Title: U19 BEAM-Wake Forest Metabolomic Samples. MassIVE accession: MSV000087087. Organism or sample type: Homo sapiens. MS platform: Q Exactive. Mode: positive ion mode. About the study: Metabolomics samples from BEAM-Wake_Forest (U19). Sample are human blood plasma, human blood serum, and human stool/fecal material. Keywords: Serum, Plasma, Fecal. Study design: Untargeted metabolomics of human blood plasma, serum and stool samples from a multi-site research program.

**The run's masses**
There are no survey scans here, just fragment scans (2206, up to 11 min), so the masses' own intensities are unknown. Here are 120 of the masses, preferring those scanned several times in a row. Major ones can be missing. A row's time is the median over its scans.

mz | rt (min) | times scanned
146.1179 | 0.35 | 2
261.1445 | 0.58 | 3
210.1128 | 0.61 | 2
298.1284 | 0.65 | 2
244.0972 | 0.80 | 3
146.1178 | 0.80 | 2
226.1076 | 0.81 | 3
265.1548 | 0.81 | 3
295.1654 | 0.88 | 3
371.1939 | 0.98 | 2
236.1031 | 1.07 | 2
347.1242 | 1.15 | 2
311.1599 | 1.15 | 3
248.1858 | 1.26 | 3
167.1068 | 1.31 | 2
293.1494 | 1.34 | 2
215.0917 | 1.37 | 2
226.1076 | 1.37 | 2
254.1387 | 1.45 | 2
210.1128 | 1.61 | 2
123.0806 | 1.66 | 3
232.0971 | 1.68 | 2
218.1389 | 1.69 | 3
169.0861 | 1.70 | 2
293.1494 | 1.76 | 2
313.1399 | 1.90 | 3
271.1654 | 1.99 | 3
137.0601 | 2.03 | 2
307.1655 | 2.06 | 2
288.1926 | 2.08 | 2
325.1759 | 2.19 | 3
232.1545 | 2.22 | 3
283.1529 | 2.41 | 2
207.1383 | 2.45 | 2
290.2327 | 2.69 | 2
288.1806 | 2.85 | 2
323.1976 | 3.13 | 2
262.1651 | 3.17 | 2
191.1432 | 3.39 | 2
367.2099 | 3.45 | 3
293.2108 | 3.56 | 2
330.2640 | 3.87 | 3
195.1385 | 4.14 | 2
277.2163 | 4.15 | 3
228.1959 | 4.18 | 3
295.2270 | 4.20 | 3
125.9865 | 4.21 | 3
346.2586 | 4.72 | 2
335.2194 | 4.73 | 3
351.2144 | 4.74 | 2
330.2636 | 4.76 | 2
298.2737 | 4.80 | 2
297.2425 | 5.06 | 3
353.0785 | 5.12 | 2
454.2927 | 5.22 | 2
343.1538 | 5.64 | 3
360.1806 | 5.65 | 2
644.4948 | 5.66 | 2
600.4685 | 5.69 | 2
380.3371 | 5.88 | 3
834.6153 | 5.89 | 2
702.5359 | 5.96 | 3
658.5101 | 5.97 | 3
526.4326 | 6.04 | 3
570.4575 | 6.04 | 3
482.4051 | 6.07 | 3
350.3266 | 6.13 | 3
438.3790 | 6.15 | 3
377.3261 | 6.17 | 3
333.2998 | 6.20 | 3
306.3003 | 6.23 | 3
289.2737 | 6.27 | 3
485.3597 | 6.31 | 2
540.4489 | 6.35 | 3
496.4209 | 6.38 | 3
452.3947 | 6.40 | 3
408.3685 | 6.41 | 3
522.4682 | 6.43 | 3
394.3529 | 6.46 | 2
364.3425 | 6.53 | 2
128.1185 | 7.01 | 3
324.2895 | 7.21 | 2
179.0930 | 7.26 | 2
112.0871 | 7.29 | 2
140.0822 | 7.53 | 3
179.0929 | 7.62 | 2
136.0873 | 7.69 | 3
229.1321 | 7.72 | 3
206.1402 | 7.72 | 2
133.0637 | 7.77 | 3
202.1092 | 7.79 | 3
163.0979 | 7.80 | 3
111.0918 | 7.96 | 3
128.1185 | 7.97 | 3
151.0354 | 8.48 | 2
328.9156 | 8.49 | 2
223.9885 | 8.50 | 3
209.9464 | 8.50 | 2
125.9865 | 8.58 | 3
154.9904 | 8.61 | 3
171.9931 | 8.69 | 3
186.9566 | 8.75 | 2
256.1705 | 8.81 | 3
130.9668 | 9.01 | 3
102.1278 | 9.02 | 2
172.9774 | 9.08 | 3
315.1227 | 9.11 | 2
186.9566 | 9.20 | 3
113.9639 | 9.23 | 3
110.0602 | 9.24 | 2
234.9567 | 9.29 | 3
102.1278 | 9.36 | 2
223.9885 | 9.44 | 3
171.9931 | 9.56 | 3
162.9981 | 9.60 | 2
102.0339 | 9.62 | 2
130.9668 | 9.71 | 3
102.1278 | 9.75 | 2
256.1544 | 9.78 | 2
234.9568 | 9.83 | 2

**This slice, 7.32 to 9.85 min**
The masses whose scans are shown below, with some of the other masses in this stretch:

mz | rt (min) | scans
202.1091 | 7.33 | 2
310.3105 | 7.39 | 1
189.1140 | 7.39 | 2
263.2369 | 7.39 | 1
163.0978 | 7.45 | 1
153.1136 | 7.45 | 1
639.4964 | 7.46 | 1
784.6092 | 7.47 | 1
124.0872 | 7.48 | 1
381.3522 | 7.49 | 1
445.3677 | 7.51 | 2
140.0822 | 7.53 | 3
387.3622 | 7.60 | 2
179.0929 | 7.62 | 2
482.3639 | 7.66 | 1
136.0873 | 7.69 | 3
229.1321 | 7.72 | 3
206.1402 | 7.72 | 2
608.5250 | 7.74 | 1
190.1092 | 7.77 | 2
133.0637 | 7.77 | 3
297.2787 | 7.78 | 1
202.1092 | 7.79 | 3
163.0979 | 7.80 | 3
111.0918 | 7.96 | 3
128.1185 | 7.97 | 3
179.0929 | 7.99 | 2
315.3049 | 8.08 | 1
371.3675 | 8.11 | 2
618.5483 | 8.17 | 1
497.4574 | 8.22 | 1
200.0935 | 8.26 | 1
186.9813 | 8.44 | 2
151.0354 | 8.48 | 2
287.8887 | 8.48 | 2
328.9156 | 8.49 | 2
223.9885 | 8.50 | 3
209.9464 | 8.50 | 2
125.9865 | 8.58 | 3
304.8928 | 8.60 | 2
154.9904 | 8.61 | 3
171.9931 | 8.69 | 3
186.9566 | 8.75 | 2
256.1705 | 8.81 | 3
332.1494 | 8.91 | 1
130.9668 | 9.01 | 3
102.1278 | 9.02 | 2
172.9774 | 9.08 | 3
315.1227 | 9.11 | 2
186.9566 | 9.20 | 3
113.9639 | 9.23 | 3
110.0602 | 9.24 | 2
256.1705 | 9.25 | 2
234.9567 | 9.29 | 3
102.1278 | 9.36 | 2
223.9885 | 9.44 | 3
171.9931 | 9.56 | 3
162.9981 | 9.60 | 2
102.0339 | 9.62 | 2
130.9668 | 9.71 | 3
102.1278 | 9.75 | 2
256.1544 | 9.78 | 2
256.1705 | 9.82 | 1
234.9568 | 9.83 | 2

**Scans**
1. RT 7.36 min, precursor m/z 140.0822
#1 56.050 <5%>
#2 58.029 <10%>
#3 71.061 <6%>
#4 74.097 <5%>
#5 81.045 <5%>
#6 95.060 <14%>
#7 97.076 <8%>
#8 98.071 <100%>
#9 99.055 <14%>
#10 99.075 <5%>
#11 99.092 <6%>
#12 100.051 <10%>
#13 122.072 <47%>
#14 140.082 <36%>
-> The ion is C6H10N3O+. Likely class: Organonitrogen compounds.
Peak formulas, by exact mass: m/z 140.082 C6H10N3O+ (precursor) | m/z 122.072 C6H8N3+ (loss of H2O) | m/z 100.051 C3H6N3O+ (loss of C3H4) | m/z 99.055 C4H7N2O+ (loss of C2H3N) | m/z 98.071 C4H8N3+ (loss of C2H2O) | m/z 97.076 C5H9N2+ (loss of HNCO) | m/z 95.060 C5H7N2+ (loss of CH3NO) | m/z 81.045 C4H5N2+ (loss of C2H5NO) | m/z 71.061 C3H7N2+ (loss of C3H3NO) | m/z 58.029 C2H4NO+ (loss of C4H6N2) | m/z 56.050 C3H6N+ (loss of C3H4N2O)

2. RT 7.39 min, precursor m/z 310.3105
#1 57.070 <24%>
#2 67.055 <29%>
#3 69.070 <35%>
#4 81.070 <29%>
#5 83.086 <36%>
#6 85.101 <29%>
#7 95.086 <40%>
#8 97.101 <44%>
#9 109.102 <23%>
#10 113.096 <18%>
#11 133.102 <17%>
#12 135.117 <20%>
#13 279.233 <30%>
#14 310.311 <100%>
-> Tentative composition C20H40NO+.
Peak formulas, by exact mass: m/z 310.311 C20H40NO+ (precursor) | m/z 135.117 C10H15+ | m/z 133.102 C10H13+ | m/z 113.096 C7H13O+ | m/z 109.102 C8H13+ | m/z 97.101 C7H13+ | m/z 95.086 C7H11+ | m/z 85.101 C6H13+ | m/z 83.086 C6H11+ | m/z 81.070 C6H9+ | m/z 69.070 C5H9+ | m/z 67.055 C5H7+ | m/z 57.070 C4H9+

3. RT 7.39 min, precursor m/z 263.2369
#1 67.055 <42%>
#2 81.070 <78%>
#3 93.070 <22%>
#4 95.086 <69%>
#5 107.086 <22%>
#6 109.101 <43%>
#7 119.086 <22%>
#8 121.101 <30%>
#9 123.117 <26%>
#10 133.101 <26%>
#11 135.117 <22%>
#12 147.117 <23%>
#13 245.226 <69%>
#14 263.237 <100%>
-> The ion is C18H31O+. Likely class: Fatty Acyls.
Peak formulas, by exact mass: m/z 263.237 C18H31O+ (precursor) | m/z 245.226 C18H29+ (loss of H2O) | m/z 147.117 C11H15+ | m/z 135.117 C10H15+ | m/z 133.101 C10H13+ | m/z 123.117 C9H15+ | m/z 121.101 C9H13+ | m/z 119.086 C9H11+ | m/z 109.101 C8H13+ | m/z 107.086 C8H11+ | m/z 95.086 C7H11+ | m/z 93.070 C7H9+ | m/z 81.070 C6H9+ | m/z 67.055 C5H7+

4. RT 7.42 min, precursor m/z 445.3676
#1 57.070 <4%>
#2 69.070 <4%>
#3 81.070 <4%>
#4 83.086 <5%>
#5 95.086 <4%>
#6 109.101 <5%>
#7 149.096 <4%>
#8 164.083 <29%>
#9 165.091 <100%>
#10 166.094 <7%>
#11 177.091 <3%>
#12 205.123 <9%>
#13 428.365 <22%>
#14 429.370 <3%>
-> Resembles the [M+H]+ spectrum of alpha-Tocopherol (Cc1c(C)c2c(c(C)c1O)CCC(C)(CCCC(C)CCCC(C)CCCC(C)C)O2, m/z 431.3884); the precursor differs by +O -H2. Ion C29H49O3+, neutral C29H48O3. The formula is firmer than the structure.
Peak formulas, by exact mass: m/z 205.123 C13H17O2+ | m/z 177.091 C11H13O2+ | m/z 165.091 C10H13O2+ | m/z 164.083 C10H12O2+• | m/z 149.096 C10H13O+ | m/z 109.101 C8H13+ | m/z 95.086 C7H11+ | m/z 83.086 C6H11+ | m/z 81.070 C6H9+ | m/z 69.070 C5H9+ | m/z 57.070 C4H9+

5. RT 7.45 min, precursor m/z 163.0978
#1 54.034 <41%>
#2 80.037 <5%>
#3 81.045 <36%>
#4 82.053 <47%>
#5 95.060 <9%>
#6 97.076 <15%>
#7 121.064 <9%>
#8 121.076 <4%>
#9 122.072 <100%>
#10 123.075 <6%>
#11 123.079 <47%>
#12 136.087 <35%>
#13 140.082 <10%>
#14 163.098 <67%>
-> The ion is C8H11N4+.
Peak formulas, by exact mass: m/z 163.098 C8H11N4+ (precursor) | m/z 136.087 C7H10N3+ (loss of HCN) | m/z 123.079 C6H9N3+• | m/z 122.072 C6H8N3+ (loss of C2H3N) | m/z 121.076 C7H9N2+ (loss of CH2N2) | m/z 97.076 C5H9N2+ (loss of C3H2N2) | m/z 95.060 C5H7N2+ (loss of C3H4N2) | m/z 81.045 C4H5N2+ (loss of C4H6N2) | m/z 54.034 C3H4N+

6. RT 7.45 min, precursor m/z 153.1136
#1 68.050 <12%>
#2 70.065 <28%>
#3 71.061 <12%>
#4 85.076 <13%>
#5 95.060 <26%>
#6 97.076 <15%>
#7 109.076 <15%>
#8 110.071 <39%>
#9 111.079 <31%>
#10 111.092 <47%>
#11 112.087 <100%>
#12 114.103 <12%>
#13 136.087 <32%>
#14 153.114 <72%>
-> The ion is C7H13N4+.
Peak formulas, by exact mass: m/z 153.114 C7H13N4+ (precursor) | m/z 136.087 C7H10N3+ (loss of NH3) | m/z 114.103 C5H12N3+ (loss of C2HN) | m/z 112.087 C5H10N3+ (loss of C2H3N) | m/z 111.092 C6H11N2+ (loss of CH2N2) | m/z 110.071 C5H8N3+ (loss of C2H5N) | m/z 109.076 C6H9N2+ (loss of CH4N2) | m/z 97.076 C5H9N2+ (loss of C2H4N2) | m/z 95.060 C5H7N2+ (loss of C2H6N2) | m/z 85.076 C4H9N2+ (loss of C3H4N2) | m/z 71.061 C3H7N2+ (loss of C4H6N2) | m/z 70.065 C4H8N+ (loss of C3H5N3) | m/z 68.050 C4H6N+ (loss of C3H7N3)

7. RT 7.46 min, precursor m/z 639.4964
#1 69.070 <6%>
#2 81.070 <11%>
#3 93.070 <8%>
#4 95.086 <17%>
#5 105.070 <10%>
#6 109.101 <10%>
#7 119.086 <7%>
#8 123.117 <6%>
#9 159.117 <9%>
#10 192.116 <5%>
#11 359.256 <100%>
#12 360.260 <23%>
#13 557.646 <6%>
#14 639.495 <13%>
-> Fragments with one fitting formula: 159.117 C12H15+, 123.117 C9H15+, 119.086 C9H11+, 109.101 C8H13+, 105.070 C8H9+, 95.086 C7H11+, 93.070 C7H9+, 81.070 C6H9+, 69.070 C5H9+.

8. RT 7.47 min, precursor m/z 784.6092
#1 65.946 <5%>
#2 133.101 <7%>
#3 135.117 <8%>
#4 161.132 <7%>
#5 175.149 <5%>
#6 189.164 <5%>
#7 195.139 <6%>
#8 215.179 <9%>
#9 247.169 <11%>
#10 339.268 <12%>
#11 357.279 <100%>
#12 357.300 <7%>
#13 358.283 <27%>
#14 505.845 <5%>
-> Tentative composition C48H82NO7+.
Peak formulas, by exact mass: m/z 357.300 C21H41O4+ | m/z 357.279 C24H37O2+ | m/z 339.268 C24H35O+ | m/z 247.169 C16H23O2+ | m/z 215.179 C16H23+ | m/z 195.139 C12H19O2+ | m/z 189.164 C14H21+ | m/z 175.149 C13H19+ | m/z 161.132 C12H17+ | m/z 135.117 C10H15+ | m/z 133.101 C10H13+
Candidates for C48H78O7 [M+NH4]+, with the chance of each: 0.15 CC(CCC(=O)O)C1CCC2C3C(O)CC4CC(OC(=O)CCC(C)C5CCC6C7CCC8CC(O)CCC8(C)C7CC(O)C56C)CCC4(C)C3CCC12C | 0.12 CC(CCC(=O)OC1CCC2(C)C(C1)CC(O)C1C2CCC2(C)C(C(C)CCC(=O)O)CCC12)C1CCC2C3C(O)CC4CC(O)CCC4(C)C3CCC12C | 0.03 CC(CCC(=O)OC(=O)CCC(C)C1CCC2C3C(O)CC4CC(O)CCC4(C)C3CCC12C)C1CCC2C3C(O)CC4CC(O)CCC4(C)C3CCC12C | 0.70 something else

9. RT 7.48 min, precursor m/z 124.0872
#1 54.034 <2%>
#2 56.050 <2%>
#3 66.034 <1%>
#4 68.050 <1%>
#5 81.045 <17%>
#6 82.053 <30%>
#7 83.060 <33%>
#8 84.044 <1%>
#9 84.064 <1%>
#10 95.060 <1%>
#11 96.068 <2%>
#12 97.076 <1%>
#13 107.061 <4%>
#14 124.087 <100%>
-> The ion is C6H10N3+.
Peak formulas, by exact mass: m/z 124.087 C6H10N3+ (precursor) | m/z 107.061 C6H7N2+ (loss of NH3) | m/z 95.060 C5H7N2+ (loss of CH3N) | m/z 83.060 C4H7N2+ (loss of C2H3N) | m/z 81.045 C4H5N2+ (loss of C2H5N) | m/z 68.050 C4H6N+ (loss of C2H4N2) | m/z 56.050 C3H6N+ (loss of C3H4N2) | m/z 54.034 C3H4N+ (loss of C3H6N2)

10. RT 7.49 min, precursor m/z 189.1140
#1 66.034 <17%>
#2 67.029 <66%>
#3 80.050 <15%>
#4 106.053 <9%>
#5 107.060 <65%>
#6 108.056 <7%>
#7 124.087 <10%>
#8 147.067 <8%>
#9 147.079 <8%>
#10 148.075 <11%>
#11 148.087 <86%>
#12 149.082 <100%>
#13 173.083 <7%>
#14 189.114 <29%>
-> The ion is C10H13N4+.
Peak formulas, by exact mass: m/z 189.114 C10H13N4+ (precursor) | m/z 173.083 C9H9N4+ (loss of CH4) | m/z 149.082 C7H9N4+ (loss of C3H4) | m/z 148.087 C8H10N3+ (loss of C2H3N) | m/z 148.075 C7H8N4+• | m/z 147.067 C7H7N4+ (loss of C3H6) | m/z 124.087 C6H10N3+ (loss of C4H3N) | m/z 108.056 C5H6N3+ (loss of C5H7N) | m/z 107.060 C6H7N2+ (loss of C4H6N2) | m/z 80.050 C5H6N+ | m/z 67.029 C3H3N2+ | m/z 66.034 C4H4N+

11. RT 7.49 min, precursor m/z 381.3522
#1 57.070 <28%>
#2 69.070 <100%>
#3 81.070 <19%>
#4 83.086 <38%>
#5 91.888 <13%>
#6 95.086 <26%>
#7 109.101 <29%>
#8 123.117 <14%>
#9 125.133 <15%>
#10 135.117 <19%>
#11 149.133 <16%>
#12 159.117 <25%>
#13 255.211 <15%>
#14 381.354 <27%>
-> Tentative composition C28H45+. Likely class: Steroids and steroid derivatives.
Peak formulas, by exact mass: m/z 381.354 C28H45+ (precursor) | m/z 255.211 C19H27+ | m/z 159.117 C12H15+ | m/z 149.133 C11H17+ | m/z 135.117 C10H15+ | m/z 125.133 C9H17+ | m/z 123.117 C9H15+ | m/z 109.101 C8H13+ | m/z 95.086 C7H11+ | m/z 83.086 C6H11+ | m/z 81.070 C6H9+ | m/z 69.070 C5H9+ | m/z 57.070 C4H9+
Candidates, with the chance of each: 0.11 Brassicasterol, CC(C)C(C)C=CC(C)C1CCC2C3CC=C4CC(O)CCC4(C)C3CCC12C as [M+H-H2O]+ | 0.04 CC(C)C(C)C=CC(C)C1CCC2C3C(O)CC4CC(O)CCC4(C)C3CCC12C as [M+H-2H2O]+ (in silico) | 0.85 something else

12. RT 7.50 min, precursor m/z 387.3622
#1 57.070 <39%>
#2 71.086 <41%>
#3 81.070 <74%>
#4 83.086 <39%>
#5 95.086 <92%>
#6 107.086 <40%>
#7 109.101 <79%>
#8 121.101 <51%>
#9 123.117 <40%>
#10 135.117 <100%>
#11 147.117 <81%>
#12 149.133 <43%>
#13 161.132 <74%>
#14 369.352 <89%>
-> The ion is C27H47O+. Likely class: Steroids and steroid derivatives.
Peak formulas, by exact mass: m/z 369.352 C27H45+ (loss of H2O) | m/z 161.132 C12H17+ | m/z 149.133 C11H17+ | m/z 147.117 C11H15+ | m/z 135.117 C10H15+ | m/z 123.117 C9H15+ | m/z 121.101 C9H13+ | m/z 109.101 C8H13+ | m/z 107.086 C8H11+ | m/z 95.086 C7H11+ | m/z 83.086 C6H11+ | m/z 81.070 C6H9+ | m/z 71.086 C5H11+ | m/z 57.070 C4H9+

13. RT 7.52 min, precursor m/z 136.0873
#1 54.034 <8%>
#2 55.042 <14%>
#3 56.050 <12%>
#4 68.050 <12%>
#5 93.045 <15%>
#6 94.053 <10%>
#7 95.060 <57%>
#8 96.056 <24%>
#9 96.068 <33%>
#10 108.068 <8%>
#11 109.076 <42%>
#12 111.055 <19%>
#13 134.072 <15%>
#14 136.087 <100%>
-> The ion is C7H10N3+.
Peak formulas, by exact mass: m/z 136.087 C7H10N3+ (precursor) | m/z 109.076 C6H9N2+ (loss of HCN) | m/z 108.068 C6H8N2+• | m/z 96.056 C4H6N3+ (loss of C3H4) | m/z 95.060 C5H7N2+ (loss of C2H3N) | m/z 94.053 C5H6N2+• | m/z 93.045 C5H5N2+ (loss of C2H5N) | m/z 68.050 C4H6N+ (loss of C3H4N2) | m/z 56.050 C3H6N+ (loss of C4H4N2) | m/z 54.034 C3H4N+ (loss of C4H6N2)

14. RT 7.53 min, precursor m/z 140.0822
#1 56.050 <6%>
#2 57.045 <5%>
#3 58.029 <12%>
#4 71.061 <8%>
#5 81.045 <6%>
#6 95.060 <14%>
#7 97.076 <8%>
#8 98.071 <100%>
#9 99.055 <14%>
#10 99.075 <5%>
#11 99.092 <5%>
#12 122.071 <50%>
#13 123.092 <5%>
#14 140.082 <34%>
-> The ion is C6H10N3O+.
Peak formulas, by exact mass: m/z 140.082 C6H10N3O+ (precursor) | m/z 122.071 C6H8N3+ (loss of H2O) | m/z 99.055 C4H7N2O+ (loss of C2H3N) | m/z 98.071 C4H8N3+ (loss of C2H2O) | m/z 97.076 C5H9N2+ (loss of HNCO) | m/z 95.060 C5H7N2+ (loss of CH3NO) | m/z 81.045 C4H5N2+ (loss of C2H5NO) | m/z 71.061 C3H7N2+ (loss of C3H3NO) | m/z 58.029 C2H4NO+ (loss of C4H6N2) | m/z 57.045 C2H5N2+ (loss of C4H5NO) | m/z 56.050 C3H6N+ (loss of C3H4N2O)

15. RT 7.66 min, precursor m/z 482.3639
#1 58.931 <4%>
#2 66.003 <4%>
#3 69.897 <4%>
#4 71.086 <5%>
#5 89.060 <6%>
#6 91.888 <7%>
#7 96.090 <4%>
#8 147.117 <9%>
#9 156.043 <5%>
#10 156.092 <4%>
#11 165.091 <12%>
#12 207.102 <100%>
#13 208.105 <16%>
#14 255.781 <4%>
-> Formula candidates: C31H48NO3+, score 0.38. Fragments with one fitting formula: 147.117 C11H15+, 89.060 C4H9O2+.

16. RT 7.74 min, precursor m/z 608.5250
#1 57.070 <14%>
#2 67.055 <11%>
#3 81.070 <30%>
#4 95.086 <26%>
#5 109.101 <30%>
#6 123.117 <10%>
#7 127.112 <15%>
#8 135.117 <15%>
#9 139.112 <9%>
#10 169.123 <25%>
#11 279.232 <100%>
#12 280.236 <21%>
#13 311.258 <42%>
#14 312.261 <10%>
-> Ion C37H70NO5+, likely [M+NH4]+ of C37H66O5; structure open.
Peak formulas, by exact mass: m/z 311.258 C19H35O3+ | m/z 279.232 C18H31O2+ | m/z 169.123 C10H17O2+ | m/z 139.112 C9H15O+ | m/z 135.117 C10H15+ | m/z 127.112 C8H15O+ | m/z 123.117 C9H15+ | m/z 109.101 C8H13+ | m/z 95.086 C7H11+ | m/z 81.070 C6H9+ | m/z 67.055 C5H7+ | m/z 57.070 C4H9+

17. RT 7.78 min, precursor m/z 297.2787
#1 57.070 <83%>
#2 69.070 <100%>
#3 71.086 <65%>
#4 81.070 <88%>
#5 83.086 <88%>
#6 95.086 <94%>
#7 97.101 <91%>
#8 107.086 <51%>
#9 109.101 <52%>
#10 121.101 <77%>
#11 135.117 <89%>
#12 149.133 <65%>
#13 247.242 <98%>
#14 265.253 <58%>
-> Tentatively the lipid FA 18:1 methyl ester (C19H36O2, [M+H]+).
Peak formulas, by exact mass: m/z 265.253 C18H33O+ (loss of CH4O) | m/z 247.242 C18H31+ | m/z 149.133 C11H17+ | m/z 135.117 C10H15+ | m/z 121.101 C9H13+ | m/z 109.101 C8H13+ | m/z 107.086 C8H11+ | m/z 97.101 C7H13+ | m/z 95.086 C7H11+ | m/z 83.086 C6H11+ | m/z 81.070 C6H9+ | m/z 71.086 C5H11+ | m/z 69.070 C5H9+ | m/z 57.070 C4H9+

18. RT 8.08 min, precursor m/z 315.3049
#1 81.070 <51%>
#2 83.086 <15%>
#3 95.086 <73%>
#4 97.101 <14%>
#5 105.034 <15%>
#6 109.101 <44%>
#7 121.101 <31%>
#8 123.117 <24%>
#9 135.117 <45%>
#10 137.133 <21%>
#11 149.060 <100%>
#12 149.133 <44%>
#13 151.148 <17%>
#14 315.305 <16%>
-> The ion is C23H39+.
Peak formulas, by exact mass: m/z 315.305 C23H39+ (precursor) | m/z 151.148 C11H19+ | m/z 149.133 C11H17+ | m/z 137.133 C10H17+ | m/z 135.117 C10H15+ | m/z 123.117 C9H15+ | m/z 121.101 C9H13+ | m/z 109.101 C8H13+ | m/z 97.101 C7H13+ | m/z 95.086 C7H11+ | m/z 83.086 C6H11+ | m/z 81.070 C6H9+

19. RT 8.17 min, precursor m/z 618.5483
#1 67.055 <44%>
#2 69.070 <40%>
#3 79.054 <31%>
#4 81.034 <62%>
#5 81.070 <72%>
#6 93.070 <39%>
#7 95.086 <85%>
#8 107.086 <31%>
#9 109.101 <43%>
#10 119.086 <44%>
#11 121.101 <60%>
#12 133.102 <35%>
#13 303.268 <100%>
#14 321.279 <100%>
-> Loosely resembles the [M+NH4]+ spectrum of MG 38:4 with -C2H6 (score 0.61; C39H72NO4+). Fragments with one fitting formula: 133.102 C10H13+, 121.101 C9H13+, 119.086 C9H11+, 109.101 C8H13+, 107.086 C8H11+, 95.086 C7H11+, 93.070 C7H9+, 81.070 C6H9+, 81.034 C5H5O+, 79.054 C6H7+, 69.070 C5H9+, 67.055 C5H7+.

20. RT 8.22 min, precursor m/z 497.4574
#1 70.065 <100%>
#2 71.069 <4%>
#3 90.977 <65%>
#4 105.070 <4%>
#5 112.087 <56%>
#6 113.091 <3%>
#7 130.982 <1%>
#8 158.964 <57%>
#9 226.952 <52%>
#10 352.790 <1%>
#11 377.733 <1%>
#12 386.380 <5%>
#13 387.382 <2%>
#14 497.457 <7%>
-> Fragments with one fitting formula: 112.087 C5H10N3+, 70.065 C4H8N+.

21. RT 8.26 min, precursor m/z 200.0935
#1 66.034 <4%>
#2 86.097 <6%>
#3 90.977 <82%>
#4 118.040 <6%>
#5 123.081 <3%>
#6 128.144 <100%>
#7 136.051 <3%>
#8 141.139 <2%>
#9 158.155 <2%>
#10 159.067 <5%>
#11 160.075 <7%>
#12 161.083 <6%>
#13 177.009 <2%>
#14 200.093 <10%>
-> Tentative composition C10H10N5+. This spectrum alone may not be enough to confirm it. Some main peaks are unassigned, so the spectrum may be mixed.

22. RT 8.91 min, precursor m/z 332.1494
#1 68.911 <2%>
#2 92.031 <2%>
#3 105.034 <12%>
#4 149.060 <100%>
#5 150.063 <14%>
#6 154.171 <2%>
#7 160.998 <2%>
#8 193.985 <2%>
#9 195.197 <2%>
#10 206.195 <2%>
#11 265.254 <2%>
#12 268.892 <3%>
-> Tentative composition C18H22NO5+. Another ion of the same compound would help confirm this.
Peak formulas, by exact mass: m/z 149.060 C9H9O2+ | m/z 105.034 C7H5O+

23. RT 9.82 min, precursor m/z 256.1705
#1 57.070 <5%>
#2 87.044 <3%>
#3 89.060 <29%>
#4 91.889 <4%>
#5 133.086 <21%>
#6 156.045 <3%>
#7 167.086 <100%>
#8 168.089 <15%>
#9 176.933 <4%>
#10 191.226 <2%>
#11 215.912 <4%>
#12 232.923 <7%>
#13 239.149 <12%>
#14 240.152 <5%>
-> Tentative composition C17H22NO+.
Peak formulas, by exact mass: m/z 167.086 C13H11+ (loss of C4H11NO) | m/z 57.070 C4H9+

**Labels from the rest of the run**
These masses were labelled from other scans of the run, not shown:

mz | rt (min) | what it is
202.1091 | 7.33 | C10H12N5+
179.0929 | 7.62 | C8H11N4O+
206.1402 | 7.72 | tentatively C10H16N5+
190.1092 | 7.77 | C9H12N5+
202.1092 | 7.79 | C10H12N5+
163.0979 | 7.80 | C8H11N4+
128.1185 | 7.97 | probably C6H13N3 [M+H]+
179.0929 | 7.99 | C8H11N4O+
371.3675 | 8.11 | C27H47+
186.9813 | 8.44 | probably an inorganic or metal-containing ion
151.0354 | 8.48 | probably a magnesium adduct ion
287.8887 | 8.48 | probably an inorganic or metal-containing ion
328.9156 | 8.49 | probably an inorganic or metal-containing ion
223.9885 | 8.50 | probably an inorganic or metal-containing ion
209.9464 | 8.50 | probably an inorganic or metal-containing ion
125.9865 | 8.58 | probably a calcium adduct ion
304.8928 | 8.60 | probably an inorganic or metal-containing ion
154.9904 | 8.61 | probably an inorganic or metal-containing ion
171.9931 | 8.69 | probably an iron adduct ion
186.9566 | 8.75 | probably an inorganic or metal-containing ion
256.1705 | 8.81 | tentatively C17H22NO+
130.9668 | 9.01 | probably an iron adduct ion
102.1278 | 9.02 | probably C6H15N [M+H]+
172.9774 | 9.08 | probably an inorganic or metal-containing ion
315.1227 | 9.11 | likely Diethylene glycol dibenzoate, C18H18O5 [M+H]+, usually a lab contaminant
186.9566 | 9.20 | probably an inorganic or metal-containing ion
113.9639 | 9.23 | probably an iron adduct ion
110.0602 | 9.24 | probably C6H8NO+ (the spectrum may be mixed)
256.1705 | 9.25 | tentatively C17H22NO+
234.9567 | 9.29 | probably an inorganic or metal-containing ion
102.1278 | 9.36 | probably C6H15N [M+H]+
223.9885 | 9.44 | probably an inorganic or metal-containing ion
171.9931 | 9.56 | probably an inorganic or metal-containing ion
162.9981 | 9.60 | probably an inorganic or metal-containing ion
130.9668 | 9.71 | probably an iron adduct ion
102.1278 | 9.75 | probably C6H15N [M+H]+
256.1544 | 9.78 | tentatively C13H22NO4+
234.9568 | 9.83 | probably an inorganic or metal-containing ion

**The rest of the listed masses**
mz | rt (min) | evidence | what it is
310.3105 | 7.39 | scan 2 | tentatively C20H40NO+
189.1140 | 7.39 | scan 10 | C10H13N4+
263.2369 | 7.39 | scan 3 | C18H31O+
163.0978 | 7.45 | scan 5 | C8H11N4+
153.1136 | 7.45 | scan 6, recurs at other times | C7H13N4+ (perhaps background, or a peak's tail)
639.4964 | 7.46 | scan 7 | unknown
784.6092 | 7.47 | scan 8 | tentatively C48H82NO7+
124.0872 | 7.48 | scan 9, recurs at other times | C6H10N3+ (perhaps background, or a peak's tail)
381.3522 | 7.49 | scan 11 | tentatively C28H45+
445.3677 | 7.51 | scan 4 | probably C29H48O3 [M+H]+
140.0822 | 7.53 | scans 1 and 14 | C6H10N3O+
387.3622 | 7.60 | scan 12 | C27H47O+
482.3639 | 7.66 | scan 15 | unknown
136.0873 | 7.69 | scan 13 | C7H10N3+
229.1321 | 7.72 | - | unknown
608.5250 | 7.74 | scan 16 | probably C37H66O5 [M+NH4]+
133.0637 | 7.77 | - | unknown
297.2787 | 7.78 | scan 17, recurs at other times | tentatively FA 18:1 methyl ester, C19H36O2 [M+H]+ (perhaps background, or a peak's tail)
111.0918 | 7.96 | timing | probably [M+H-NH3]+ of the molecule that gives 128.1185 (C6H13N3)
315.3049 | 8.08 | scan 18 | C23H39+
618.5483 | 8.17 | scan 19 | unknown
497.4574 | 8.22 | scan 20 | unknown
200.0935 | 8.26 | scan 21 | tentatively C10H10N5+ (the spectrum may be mixed)
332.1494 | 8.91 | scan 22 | tentatively C18H22NO5+
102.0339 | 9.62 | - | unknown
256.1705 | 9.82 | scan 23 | tentatively C17H22NO+

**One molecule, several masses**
- At 7.97 min, 2 masses probably come from one molecule, C6H13N3: 128.1185 [M+H]+ and 111.0918 [M+H-NH3]+.